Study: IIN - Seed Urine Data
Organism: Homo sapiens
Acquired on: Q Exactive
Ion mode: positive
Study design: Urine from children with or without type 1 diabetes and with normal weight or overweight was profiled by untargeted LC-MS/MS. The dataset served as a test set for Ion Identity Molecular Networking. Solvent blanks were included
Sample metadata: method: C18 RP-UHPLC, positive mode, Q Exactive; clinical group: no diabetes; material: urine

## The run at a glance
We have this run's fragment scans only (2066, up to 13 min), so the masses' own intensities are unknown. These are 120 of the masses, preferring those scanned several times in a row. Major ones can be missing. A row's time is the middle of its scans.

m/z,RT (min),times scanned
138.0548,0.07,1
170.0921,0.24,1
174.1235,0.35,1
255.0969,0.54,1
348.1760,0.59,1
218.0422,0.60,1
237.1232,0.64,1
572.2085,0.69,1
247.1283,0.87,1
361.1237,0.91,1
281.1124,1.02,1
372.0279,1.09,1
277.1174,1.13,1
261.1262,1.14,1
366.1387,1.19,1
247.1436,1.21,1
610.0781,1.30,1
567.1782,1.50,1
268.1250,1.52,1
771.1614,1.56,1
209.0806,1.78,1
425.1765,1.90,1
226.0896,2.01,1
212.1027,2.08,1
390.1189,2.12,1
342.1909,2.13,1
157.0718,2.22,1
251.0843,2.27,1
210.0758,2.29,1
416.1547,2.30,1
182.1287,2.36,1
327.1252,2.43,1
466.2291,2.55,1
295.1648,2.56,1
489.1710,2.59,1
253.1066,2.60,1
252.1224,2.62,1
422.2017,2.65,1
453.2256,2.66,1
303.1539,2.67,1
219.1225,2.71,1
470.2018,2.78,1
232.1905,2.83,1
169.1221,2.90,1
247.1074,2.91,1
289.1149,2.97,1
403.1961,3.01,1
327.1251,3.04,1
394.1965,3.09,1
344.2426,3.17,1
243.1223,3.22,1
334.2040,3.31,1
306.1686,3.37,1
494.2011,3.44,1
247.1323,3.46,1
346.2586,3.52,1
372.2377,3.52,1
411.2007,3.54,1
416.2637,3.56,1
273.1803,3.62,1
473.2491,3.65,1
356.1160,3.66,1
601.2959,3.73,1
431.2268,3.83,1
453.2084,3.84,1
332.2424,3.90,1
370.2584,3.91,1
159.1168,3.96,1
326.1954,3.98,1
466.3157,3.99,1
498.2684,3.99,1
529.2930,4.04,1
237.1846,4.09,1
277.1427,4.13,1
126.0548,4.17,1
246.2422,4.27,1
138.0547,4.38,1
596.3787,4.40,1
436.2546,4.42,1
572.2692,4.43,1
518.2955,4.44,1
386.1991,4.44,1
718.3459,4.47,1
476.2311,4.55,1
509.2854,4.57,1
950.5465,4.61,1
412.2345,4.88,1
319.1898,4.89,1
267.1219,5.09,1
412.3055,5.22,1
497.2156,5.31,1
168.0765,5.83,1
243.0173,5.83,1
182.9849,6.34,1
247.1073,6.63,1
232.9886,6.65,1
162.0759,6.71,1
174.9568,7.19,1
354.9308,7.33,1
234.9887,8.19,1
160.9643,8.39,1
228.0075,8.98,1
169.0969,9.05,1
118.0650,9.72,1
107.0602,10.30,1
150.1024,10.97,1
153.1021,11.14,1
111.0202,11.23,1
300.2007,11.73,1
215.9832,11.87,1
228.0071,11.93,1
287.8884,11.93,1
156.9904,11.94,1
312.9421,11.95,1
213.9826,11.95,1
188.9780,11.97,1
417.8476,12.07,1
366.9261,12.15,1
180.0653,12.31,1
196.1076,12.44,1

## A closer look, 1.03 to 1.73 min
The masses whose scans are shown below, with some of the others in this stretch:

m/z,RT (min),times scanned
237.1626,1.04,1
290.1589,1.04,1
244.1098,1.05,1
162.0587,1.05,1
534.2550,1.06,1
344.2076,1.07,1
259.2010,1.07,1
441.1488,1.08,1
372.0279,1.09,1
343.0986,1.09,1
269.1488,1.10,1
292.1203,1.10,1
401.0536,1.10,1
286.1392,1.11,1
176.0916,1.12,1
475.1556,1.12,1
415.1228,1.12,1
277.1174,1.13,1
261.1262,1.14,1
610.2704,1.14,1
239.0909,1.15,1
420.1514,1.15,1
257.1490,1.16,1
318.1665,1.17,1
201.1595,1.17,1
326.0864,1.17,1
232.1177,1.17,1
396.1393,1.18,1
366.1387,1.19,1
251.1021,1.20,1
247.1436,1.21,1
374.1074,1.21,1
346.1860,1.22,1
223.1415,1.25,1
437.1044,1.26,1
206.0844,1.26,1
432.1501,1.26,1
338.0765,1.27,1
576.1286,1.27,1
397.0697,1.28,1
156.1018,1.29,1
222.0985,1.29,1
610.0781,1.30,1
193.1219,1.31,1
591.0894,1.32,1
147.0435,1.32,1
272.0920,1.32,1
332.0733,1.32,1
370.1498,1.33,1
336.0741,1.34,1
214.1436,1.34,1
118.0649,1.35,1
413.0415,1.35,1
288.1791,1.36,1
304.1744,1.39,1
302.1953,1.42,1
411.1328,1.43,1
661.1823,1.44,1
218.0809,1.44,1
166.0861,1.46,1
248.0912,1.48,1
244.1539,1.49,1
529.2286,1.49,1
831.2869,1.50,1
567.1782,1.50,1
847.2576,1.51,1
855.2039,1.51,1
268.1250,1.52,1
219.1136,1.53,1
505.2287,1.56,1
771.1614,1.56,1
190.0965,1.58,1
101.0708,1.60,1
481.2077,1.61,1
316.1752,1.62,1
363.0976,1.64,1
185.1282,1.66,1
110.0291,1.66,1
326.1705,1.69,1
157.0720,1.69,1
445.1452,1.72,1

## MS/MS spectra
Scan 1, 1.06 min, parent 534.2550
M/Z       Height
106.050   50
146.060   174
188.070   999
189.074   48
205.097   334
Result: Composition C25H36N5O8+; not identified further.
Peak assignments:
  106.050 = C3H8NO3+
  146.060 = C9H8NO+
  188.070 = C11H10NO2+
  205.097 = C11H13N2O2+

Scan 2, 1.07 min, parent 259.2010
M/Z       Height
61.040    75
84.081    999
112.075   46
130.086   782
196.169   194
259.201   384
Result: Likely formula C13H26N2O3 ([M+H]+, ion C13H27N2O3+).
Peak assignments:
  84.081 = C5H10N+
  112.075 = C6H10NO+
  130.086 = C6H12NO2+
  196.169 = C12H22NO+
  259.201 = C13H27N2O3+ (precursor)

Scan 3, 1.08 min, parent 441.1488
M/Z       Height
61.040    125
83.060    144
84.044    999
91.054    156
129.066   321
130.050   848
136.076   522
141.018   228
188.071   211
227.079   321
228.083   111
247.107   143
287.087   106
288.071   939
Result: Likely formula C19H24N2O10 ([M+H]+, ion C19H25N2O10+).
Peak assignments:
  83.060 = C4H7N2+
  84.044 = C4H6NO+
  91.054 = C7H7+
  129.066 = C5H9N2O2+
  130.050 = C5H8NO3+
  136.076 = C8H10NO+
  141.018 = C6H5O4+
  188.071 = C11H10NO2+
  227.079 = C10H13NO5+•
  247.107 = C13H15N2O3+
  287.087 = C11H15N2O7+
  288.071 = C11H14NO8+
Chance of each structure for C19H24N2O10 [M+H]+:
  0.13 NC(=O)CCC(NC(=O)Cc1ccccc1)C(=O)OC1OC(C(=O)O)C(O)C(O)C1O (in silico)
  0.87 other

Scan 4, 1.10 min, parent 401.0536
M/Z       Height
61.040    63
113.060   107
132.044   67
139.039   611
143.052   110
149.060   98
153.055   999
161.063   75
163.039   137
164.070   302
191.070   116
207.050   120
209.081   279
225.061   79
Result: Small ions: 153.055 C8H9O3+, 139.039 C7H7O3+, 113.060 C6H9O2+.

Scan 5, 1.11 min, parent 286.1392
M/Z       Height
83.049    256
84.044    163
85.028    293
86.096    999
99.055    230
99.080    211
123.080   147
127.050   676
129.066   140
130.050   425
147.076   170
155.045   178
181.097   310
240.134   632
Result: Composition C12H20N3O5+; not identified further. Likely class: Carboxylic acids and derivatives.
Peak assignments:
  83.049 = C5H7O+
  84.044 = C4H6NO+
  85.028 = C4H5O2+
  86.096 = C5H12N+
  99.055 = C4H7N2O+
  99.080 = C6H11O+
  123.080 = C8H11O+
  127.050 = C5H7N2O2+
  129.066 = C5H9N2O2+
  130.050 = C5H8NO3+
  147.076 = C5H11N2O3+
  155.045 = C6H7N2O3+
  181.097 = C9H13N2O2+
  240.134 = C11H18N3O3+

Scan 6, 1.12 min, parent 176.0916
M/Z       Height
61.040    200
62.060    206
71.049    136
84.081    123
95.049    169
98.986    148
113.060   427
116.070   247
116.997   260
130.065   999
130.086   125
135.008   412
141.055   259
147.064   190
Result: Composition C7H14NO4+; not identified further. Much of the strong signal is not assigned to this ion.

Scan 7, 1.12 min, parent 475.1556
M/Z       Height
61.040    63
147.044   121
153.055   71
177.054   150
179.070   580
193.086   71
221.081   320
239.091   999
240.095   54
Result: Ranked ion formulas (unconfirmed): C19H27N2O12+ 0.78. If right, neutral C19H26N2O12, [M+H]+. Under C19H27N2O12+: fragments: 239.091 C12H15O5+, 221.081 C12H13O4+, 193.086 C11H13O3+, 179.070 C10H11O3+, 177.054 C10H9O3+, 153.055 C8H9O3+, 147.044 C9H7O2+.

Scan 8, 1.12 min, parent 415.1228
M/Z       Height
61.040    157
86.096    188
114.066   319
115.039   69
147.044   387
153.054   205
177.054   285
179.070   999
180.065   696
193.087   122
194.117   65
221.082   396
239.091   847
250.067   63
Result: Mass differences fit C6H8O6 to 239.091. Small ions: 115.039 C5H7O3+, 86.096 C5H12N+. Often a marker: 86.096 (leucine or isoleucine immonium); isomers are possible.

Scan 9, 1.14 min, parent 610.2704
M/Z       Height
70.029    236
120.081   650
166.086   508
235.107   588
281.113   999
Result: Composition C27H40N5O11+; not identified further.
Peak assignments:
  70.029 = C3H4NO+
  120.081 = C8H10N+
  166.086 = C9H12NO2+
  235.107 = C12H15N2O3+
  281.113 = C13H17N2O5+

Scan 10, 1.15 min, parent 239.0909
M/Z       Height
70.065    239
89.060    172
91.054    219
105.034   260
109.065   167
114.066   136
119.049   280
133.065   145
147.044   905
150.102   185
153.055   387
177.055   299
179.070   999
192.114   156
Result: Level 4: C12H15O5+.
Peak assignments:
  89.060 = C4H9O2+
  91.054 = C7H7+
  105.034 = C7H5O+
  109.065 = C7H9O+
  119.049 = C8H7O+
  133.065 = C9H9O+
  147.044 = C9H7O2+
  153.055 = C8H9O3+
  177.055 = C10H9O3+
  179.070 = C10H11O3+

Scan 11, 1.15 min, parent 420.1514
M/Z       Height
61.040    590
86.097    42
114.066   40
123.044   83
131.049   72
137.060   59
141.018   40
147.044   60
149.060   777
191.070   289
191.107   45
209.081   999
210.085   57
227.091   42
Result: Likely formula C17H22O11 ([M+NH4]+, ion C17H26NO11+).
Peak assignments:
  123.044 = C7H7O2+
  131.049 = C9H7O+
  137.060 = C8H9O2+
  141.018 = C6H5O4+
  147.044 = C9H7O2+
  149.060 = C9H9O2+
  191.070 = C11H11O3+
  191.107 = C12H15O2+
  209.081 = C11H13O4+
  227.091 = C11H15O5+
Chance of each structure for C17H22O11 [M+NH4]+:
  0.18 O=C(CCC(O)Cc1ccc(O)c(O)c1)OC1OC(C(=O)O)C(O)C(O)C1O
  0.04 O=C(CCC(O)Cc1cc(O)cc(O)c1)OC1OC(C(=O)O)C(O)C(O)C1O
  0.78 other

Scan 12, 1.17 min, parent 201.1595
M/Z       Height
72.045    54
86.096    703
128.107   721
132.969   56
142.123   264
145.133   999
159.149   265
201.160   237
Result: Level 2: C10H20N2O2 | [M+H]+ | CCC(=O)NCCCCCNC(C)=O.
Peak assignments:
  72.045 = C3H6NO+
  86.096 = C5H12N+
  128.107 = C7H14NO+
  142.123 = C8H16NO+ (*CCCCCNC(=O)CC)
  145.133 = C7H17N2O+ (*NCCCCCNC(C)=O)
  159.149 = C8H19N2O+
  201.160 = C10H21N2O2+ (precursor)

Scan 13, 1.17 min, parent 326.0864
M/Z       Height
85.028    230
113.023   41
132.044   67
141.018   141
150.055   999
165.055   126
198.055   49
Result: Composition C14H16NO8+; not identified further.
Peak assignments:
  85.028 = C4H5O2+
  113.023 = C5H5O3+
  132.044 = C8H6NO+
  141.018 = C6H5O4+
  150.055 = C8H8NO2+
  165.055 = C9H9O3+
  198.055 = C12H8NO2+

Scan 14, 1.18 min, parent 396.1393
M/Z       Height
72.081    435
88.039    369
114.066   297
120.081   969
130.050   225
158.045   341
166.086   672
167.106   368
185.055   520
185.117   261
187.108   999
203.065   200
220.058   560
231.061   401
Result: Likely formula C17H21N3O8 ([M+H]+, ion C17H22N3O8+).
Peak assignments:
  72.081 = C4H10N+
  88.039 = C3H6NO2+
  114.066 = C4H8N3O+
  120.081 = C8H10N+
  130.050 = C5H8NO3+
  158.045 = C6H8NO4+
  166.086 = C9H12NO2+
  167.106 = C10H15O2+
  185.055 = C7H9N2O4+
  185.117 = C10H17O3+
  187.108 = C8H15N2O3+
  203.065 = C7H11N2O5+
  231.061 = C8H11N2O6+
Chance of each structure for C17H21N3O8 [M+H]+:
  0.49 Asp-Asp-Phe, NC(CC(=O)O)C(=O)NC(CC(=O)O)C(=O)NC(Cc1ccccc1)C(=O)O
  0.51 other

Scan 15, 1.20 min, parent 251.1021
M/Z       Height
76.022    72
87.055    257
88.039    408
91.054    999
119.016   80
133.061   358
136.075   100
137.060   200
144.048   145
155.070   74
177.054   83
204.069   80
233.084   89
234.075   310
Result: Likely formula C12H14N2O4 ([M+H]+, ion C12H15N2O4+). Likely class: Carboxylic acids and derivatives.
Peak assignments:
  87.055 = C3H7N2O+
  88.039 = C3H6NO2+
  91.054 = C7H7+
  133.061 = C4H9N2O3+
  136.075 = C8H10NO+
  137.060 = C8H9O2+
  155.070 = C8H11O3+
  177.054 = C10H9O3+
  234.075 = C12H12NO4+
Chance of each structure for C12H14N2O4 [M+H]+:
  0.47 4-amino-4-oxo-2-[(2-phenylacetyl)amino]butanoic acid, NC(=O)CC(NC(=O)Cc1ccccc1)C(=O)O
  0.04 2-amino-4-oxo-4-[(2-phenylacetyl)amino]butanoic acid, NC(CC(=O)NC(=O)Cc1ccccc1)C(=O)O
  0.49 other

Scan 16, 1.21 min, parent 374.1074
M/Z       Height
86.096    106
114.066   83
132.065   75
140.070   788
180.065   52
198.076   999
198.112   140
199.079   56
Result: Likely formula C15H19NO10 ([M+H]+, ion C15H20NO10+). Likely class: Organooxygen compounds.
Peak assignments:
  86.096 = C5H12N+
  132.065 = C5H10NO3+
  140.070 = C7H10NO2+
  180.065 = C9H10NO3+
  198.076 = C9H12NO4+
  198.112 = C10H16NO3+

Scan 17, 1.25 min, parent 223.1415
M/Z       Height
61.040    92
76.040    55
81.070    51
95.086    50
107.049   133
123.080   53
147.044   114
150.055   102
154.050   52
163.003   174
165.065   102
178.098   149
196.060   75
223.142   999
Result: Elutes with scan 12, and together they fit one molecule, C10H20N2O2, as [M+H]+ there and [M+Na]+ here. That would make the ion C10H20N2NaO2+.

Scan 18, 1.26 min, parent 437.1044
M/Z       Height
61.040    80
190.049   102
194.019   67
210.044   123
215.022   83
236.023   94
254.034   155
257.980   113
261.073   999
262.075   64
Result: Likely formula C18H22O11 ([M+Na]+, ion C18H22NaO11+). Likely class: Organooxygen compounds. Another ion of the same compound would help confirm this.
Peak assignments:
  261.073 = C12H14NaO5+

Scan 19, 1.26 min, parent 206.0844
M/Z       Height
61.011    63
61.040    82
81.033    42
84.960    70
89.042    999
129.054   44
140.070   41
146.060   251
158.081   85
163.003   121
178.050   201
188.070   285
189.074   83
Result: Composition C8H16NO3S+; not identified further. Likely class: Carboxylic acids and derivatives.
Peak assignments:
  61.011 = C2H5S+
  81.033 = C5H5O+
  89.042 = C4H9S+
  129.054 = C6H9O3+
  140.070 = C7H10NO2+
  158.081 = C7H12NO3+

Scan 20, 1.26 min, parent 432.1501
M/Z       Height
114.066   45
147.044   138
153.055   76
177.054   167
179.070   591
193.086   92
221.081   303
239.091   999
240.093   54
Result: Elutes with scan 18, and the two masses fit one molecule, C18H22O11, as [M+Na]+ there and [M+NH4]+ here. That would make the ion C18H26NO11+.
Peak assignments:
  147.044 = C9H7O2+
  153.055 = C8H9O3+
  177.054 = C10H9O3+
  179.070 = C10H11O3+
  193.086 = C11H13O3+
  221.081 = C12H13O4+
  239.091 = C12H15O5+

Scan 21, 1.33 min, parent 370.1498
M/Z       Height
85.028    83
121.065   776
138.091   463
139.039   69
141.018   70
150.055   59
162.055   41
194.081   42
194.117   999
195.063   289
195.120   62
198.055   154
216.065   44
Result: Likely formula C17H23NO8 ([M+H]+, ion C17H24NO8+). Likely class: Organooxygen compounds.
Peak assignments:
  85.028 = C4H5O2+
  121.065 = C8H9O+
  138.091 = C8H12NO+
  139.039 = C7H7O3+
  141.018 = C6H5O4+
  150.055 = C8H8NO2+
  162.055 = C9H8NO2+
  194.081 = C10H12NO3+
  194.117 = C11H16NO2+
  198.055 = C12H8NO2+
Chance of each structure for C17H23NO8 [M+H]+:
  0.22 CCC(=O)NCCc1ccc(OC2OC(C(=O)O)C(O)C(O)C2O)cc1 (in silico)
  0.78 other

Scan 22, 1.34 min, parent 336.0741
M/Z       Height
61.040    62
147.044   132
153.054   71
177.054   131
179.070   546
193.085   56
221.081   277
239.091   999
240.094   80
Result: Composition C12H18NO8S+; not identified further.
Peak assignments:
  147.044 = C9H7O2+
  153.054 = C8H9O3+
  177.054 = C10H9O3+
  179.070 = C10H11O3+
  193.085 = C11H13O3+
  239.091 = C12H15O5+

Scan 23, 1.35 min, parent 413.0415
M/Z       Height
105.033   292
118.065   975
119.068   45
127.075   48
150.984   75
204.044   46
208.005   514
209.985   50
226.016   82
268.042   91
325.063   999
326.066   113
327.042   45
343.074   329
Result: Probably not a sample metabolite as such: iron adduct ion, FeC18H17N2O6+.

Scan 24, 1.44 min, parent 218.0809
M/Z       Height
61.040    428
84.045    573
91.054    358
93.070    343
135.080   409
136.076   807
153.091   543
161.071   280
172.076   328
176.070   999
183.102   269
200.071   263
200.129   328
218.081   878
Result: Composition C12H12NO3+; not identified further.
Peak assignments:
  84.045 = C4H6NO+
  91.054 = C7H7+
  93.070 = C7H9+
  135.080 = C9H11O+
  136.076 = C8H10NO+
  172.076 = C11H10NO+
  176.070 = C10H10NO2+
  200.071 = C12H10NO2+
  218.081 = C12H12NO3+ (precursor)

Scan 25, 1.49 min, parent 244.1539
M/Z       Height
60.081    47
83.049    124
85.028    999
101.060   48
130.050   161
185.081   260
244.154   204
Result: Composition C12H22NO4+; not identified further.
Peak assignments:
  60.081 = C3H10N+
  83.049 = C5H7O+
  85.028 = C4H5O2+
  101.060 = C5H9O2+
  130.050 = C5H8NO3+
  185.081 = C9H13O4+
  244.154 = C12H22NO4+ (precursor)

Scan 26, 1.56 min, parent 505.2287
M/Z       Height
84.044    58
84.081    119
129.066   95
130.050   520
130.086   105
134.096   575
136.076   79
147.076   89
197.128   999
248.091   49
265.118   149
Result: Small ions: 147.076 C5H11N2O3+, 136.076 C8H10NO+, 134.096 C9H12N+, 130.086 C6H12NO2+, 130.050 C5H8NO3+, 129.066 C5H9N2O2+, 84.081 C5H10N+, 84.044 C4H6NO+. Ranked ion formulas (unconfirmed): C24H33N4O8+ 0.22.

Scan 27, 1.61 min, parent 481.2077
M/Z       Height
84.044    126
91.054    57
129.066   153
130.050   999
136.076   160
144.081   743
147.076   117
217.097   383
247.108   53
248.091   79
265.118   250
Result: Small ions: 147.076 C5H11N2O3+, 144.081 C10H10N+, 136.076 C8H10NO+, 130.050 C5H8NO3+, 129.066 C5H9N2O2+, 91.054 C7H7+, 84.044 C4H6NO+. Often a marker: 136.076 (tyrosine immonium); isomers are possible. Ranked ion formulas (unconfirmed): C25H29N4O6+ 0.32.

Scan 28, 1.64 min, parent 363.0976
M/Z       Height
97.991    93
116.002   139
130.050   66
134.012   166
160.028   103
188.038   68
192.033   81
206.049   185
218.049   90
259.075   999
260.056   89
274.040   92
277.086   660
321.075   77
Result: Probably not a sample metabolite as such: calcium adduct ion, CaC14H19N4O5+.

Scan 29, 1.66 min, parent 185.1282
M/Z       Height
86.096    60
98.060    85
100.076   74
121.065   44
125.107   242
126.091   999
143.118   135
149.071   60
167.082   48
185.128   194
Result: Likely formula C9H16N2O2 ([M+H]+, ion C9H17N2O2+).
Peak assignments:
  86.096 = C5H12N+
  98.060 = C5H8NO+
  100.076 = C5H10NO+
  121.065 = C8H9O+
  125.107 = C7H13N2+
  126.091 = C7H12NO+
  143.118 = C7H15N2O+
  185.128 = C9H17N2O2+ (precursor)
Chance of each structure for C9H16N2O2 [M+H]+:
  0.38 N-[3-(2-oxopyrrolidin-1-yl)propyl]acetamide, CC(=O)NCCCN1CCCC1=O
  0.62 other

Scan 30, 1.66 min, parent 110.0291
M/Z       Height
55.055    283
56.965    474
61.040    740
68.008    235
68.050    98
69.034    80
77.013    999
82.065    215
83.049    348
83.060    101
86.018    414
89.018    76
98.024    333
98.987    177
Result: No annotation.

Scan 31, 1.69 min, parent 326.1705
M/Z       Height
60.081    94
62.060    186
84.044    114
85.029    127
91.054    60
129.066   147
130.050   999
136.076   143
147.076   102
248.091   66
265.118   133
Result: Tentative composition C15H24N3O5+. Another ion of the same compound would help confirm this.
Peak assignments:
  60.081 = C3H10N+
  62.060 = C2H8NO+
  84.044 = C4H6NO+
  85.029 = C4H5O2+
  91.054 = C7H7+
  129.066 = C5H9N2O2+
  130.050 = C5H8NO3+
  136.076 = C8H10NO+
  147.076 = C5H11N2O3+
  248.091 = C13H14NO4+
  265.118 = C13H17N2O4+

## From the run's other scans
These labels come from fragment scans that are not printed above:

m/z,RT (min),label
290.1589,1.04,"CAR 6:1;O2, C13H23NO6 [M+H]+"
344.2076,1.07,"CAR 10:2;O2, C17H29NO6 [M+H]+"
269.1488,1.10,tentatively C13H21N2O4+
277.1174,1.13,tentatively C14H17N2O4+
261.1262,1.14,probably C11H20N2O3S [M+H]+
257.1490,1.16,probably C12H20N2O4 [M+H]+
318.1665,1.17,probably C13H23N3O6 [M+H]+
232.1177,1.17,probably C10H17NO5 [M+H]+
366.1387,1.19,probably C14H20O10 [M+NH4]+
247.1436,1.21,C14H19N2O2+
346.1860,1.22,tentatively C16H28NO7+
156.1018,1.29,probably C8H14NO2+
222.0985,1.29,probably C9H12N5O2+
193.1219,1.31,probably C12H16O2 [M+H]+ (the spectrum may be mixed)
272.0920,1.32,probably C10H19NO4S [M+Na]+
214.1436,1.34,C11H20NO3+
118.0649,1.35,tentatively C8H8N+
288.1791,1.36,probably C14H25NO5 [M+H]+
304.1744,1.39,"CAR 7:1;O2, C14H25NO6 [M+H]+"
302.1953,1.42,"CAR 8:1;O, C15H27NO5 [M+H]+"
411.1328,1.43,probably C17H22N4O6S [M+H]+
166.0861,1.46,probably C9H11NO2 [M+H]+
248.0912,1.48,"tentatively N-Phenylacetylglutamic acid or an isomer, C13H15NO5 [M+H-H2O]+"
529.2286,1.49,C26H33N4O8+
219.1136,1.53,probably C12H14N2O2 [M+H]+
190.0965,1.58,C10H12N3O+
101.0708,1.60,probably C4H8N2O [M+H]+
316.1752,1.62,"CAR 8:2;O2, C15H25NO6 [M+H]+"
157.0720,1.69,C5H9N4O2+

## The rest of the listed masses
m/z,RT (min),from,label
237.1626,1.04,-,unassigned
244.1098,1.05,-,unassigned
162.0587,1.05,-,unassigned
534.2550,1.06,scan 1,C25H36N5O8+
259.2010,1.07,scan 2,probably C13H26N2O3 [M+H]+
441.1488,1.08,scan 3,probably C19H24N2O10 [M+H]+
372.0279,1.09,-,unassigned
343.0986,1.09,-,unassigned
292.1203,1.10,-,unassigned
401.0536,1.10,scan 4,unassigned
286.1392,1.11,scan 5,C12H20N3O5+
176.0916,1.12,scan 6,probably C7H14NO4+ (the spectrum may be mixed)
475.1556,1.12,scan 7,unassigned
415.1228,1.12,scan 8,unassigned
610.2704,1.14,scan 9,C27H40N5O11+
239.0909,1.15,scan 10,C12H15O5+
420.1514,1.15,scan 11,probably C17H22O11 [M+NH4]+
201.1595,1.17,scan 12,"putatively CCC(=O)NCCCCCNC(C)=O, C10H20N2O2 [M+H]+"
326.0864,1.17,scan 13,C14H16NO8+
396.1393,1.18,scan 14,probably C17H21N3O8 [M+H]+
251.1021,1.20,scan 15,probably C12H14N2O4 [M+H]+
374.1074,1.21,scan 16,probably C15H19NO10 [M+H]+
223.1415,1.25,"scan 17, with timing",probably [M+Na]+ of the molecule that gives 201.1595 (putatively CCC(=O)NCCCCCNC(C)=O)
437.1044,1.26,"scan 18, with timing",probably [M+Na]+ of the molecule that gives 432.1501 (C18H22O11)
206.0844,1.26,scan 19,C8H16NO3S+
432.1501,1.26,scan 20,probably C18H22O11 [M+NH4]+
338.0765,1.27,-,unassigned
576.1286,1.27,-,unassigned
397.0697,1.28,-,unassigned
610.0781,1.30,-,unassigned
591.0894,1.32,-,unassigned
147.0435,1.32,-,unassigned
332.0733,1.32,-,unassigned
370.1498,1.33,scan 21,probably C17H23NO8 [M+H]+
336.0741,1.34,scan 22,C12H18NO8S+
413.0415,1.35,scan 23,probably an iron adduct ion
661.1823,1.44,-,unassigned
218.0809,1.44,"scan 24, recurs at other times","C12H12NO3+ (perhaps background, or a peak's tail)"
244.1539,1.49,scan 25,C12H22NO4+
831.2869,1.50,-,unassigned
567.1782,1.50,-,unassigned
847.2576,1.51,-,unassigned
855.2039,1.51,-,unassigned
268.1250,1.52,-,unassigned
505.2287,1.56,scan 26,unassigned
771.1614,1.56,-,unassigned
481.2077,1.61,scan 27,unassigned
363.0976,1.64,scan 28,probably a calcium adduct ion
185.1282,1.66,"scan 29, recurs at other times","probably C9H16N2O2 [M+H]+ (perhaps background, or a peak's tail)"
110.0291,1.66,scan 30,unassigned
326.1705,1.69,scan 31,tentatively C15H24N3O5+
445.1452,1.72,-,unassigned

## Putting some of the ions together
- At 1.17 min, 2 masses probably come from one molecule, putatively CCC(=O)NCCCCCNC(C)=O (C10H20N2O2): 201.1595 [M+H]+ and 223.1415 [M+Na]+.
- At 1.26 min, 2 masses probably come from one molecule, C18H22O11: 432.1501 [M+NH4]+ and 437.1044 [M+Na]+.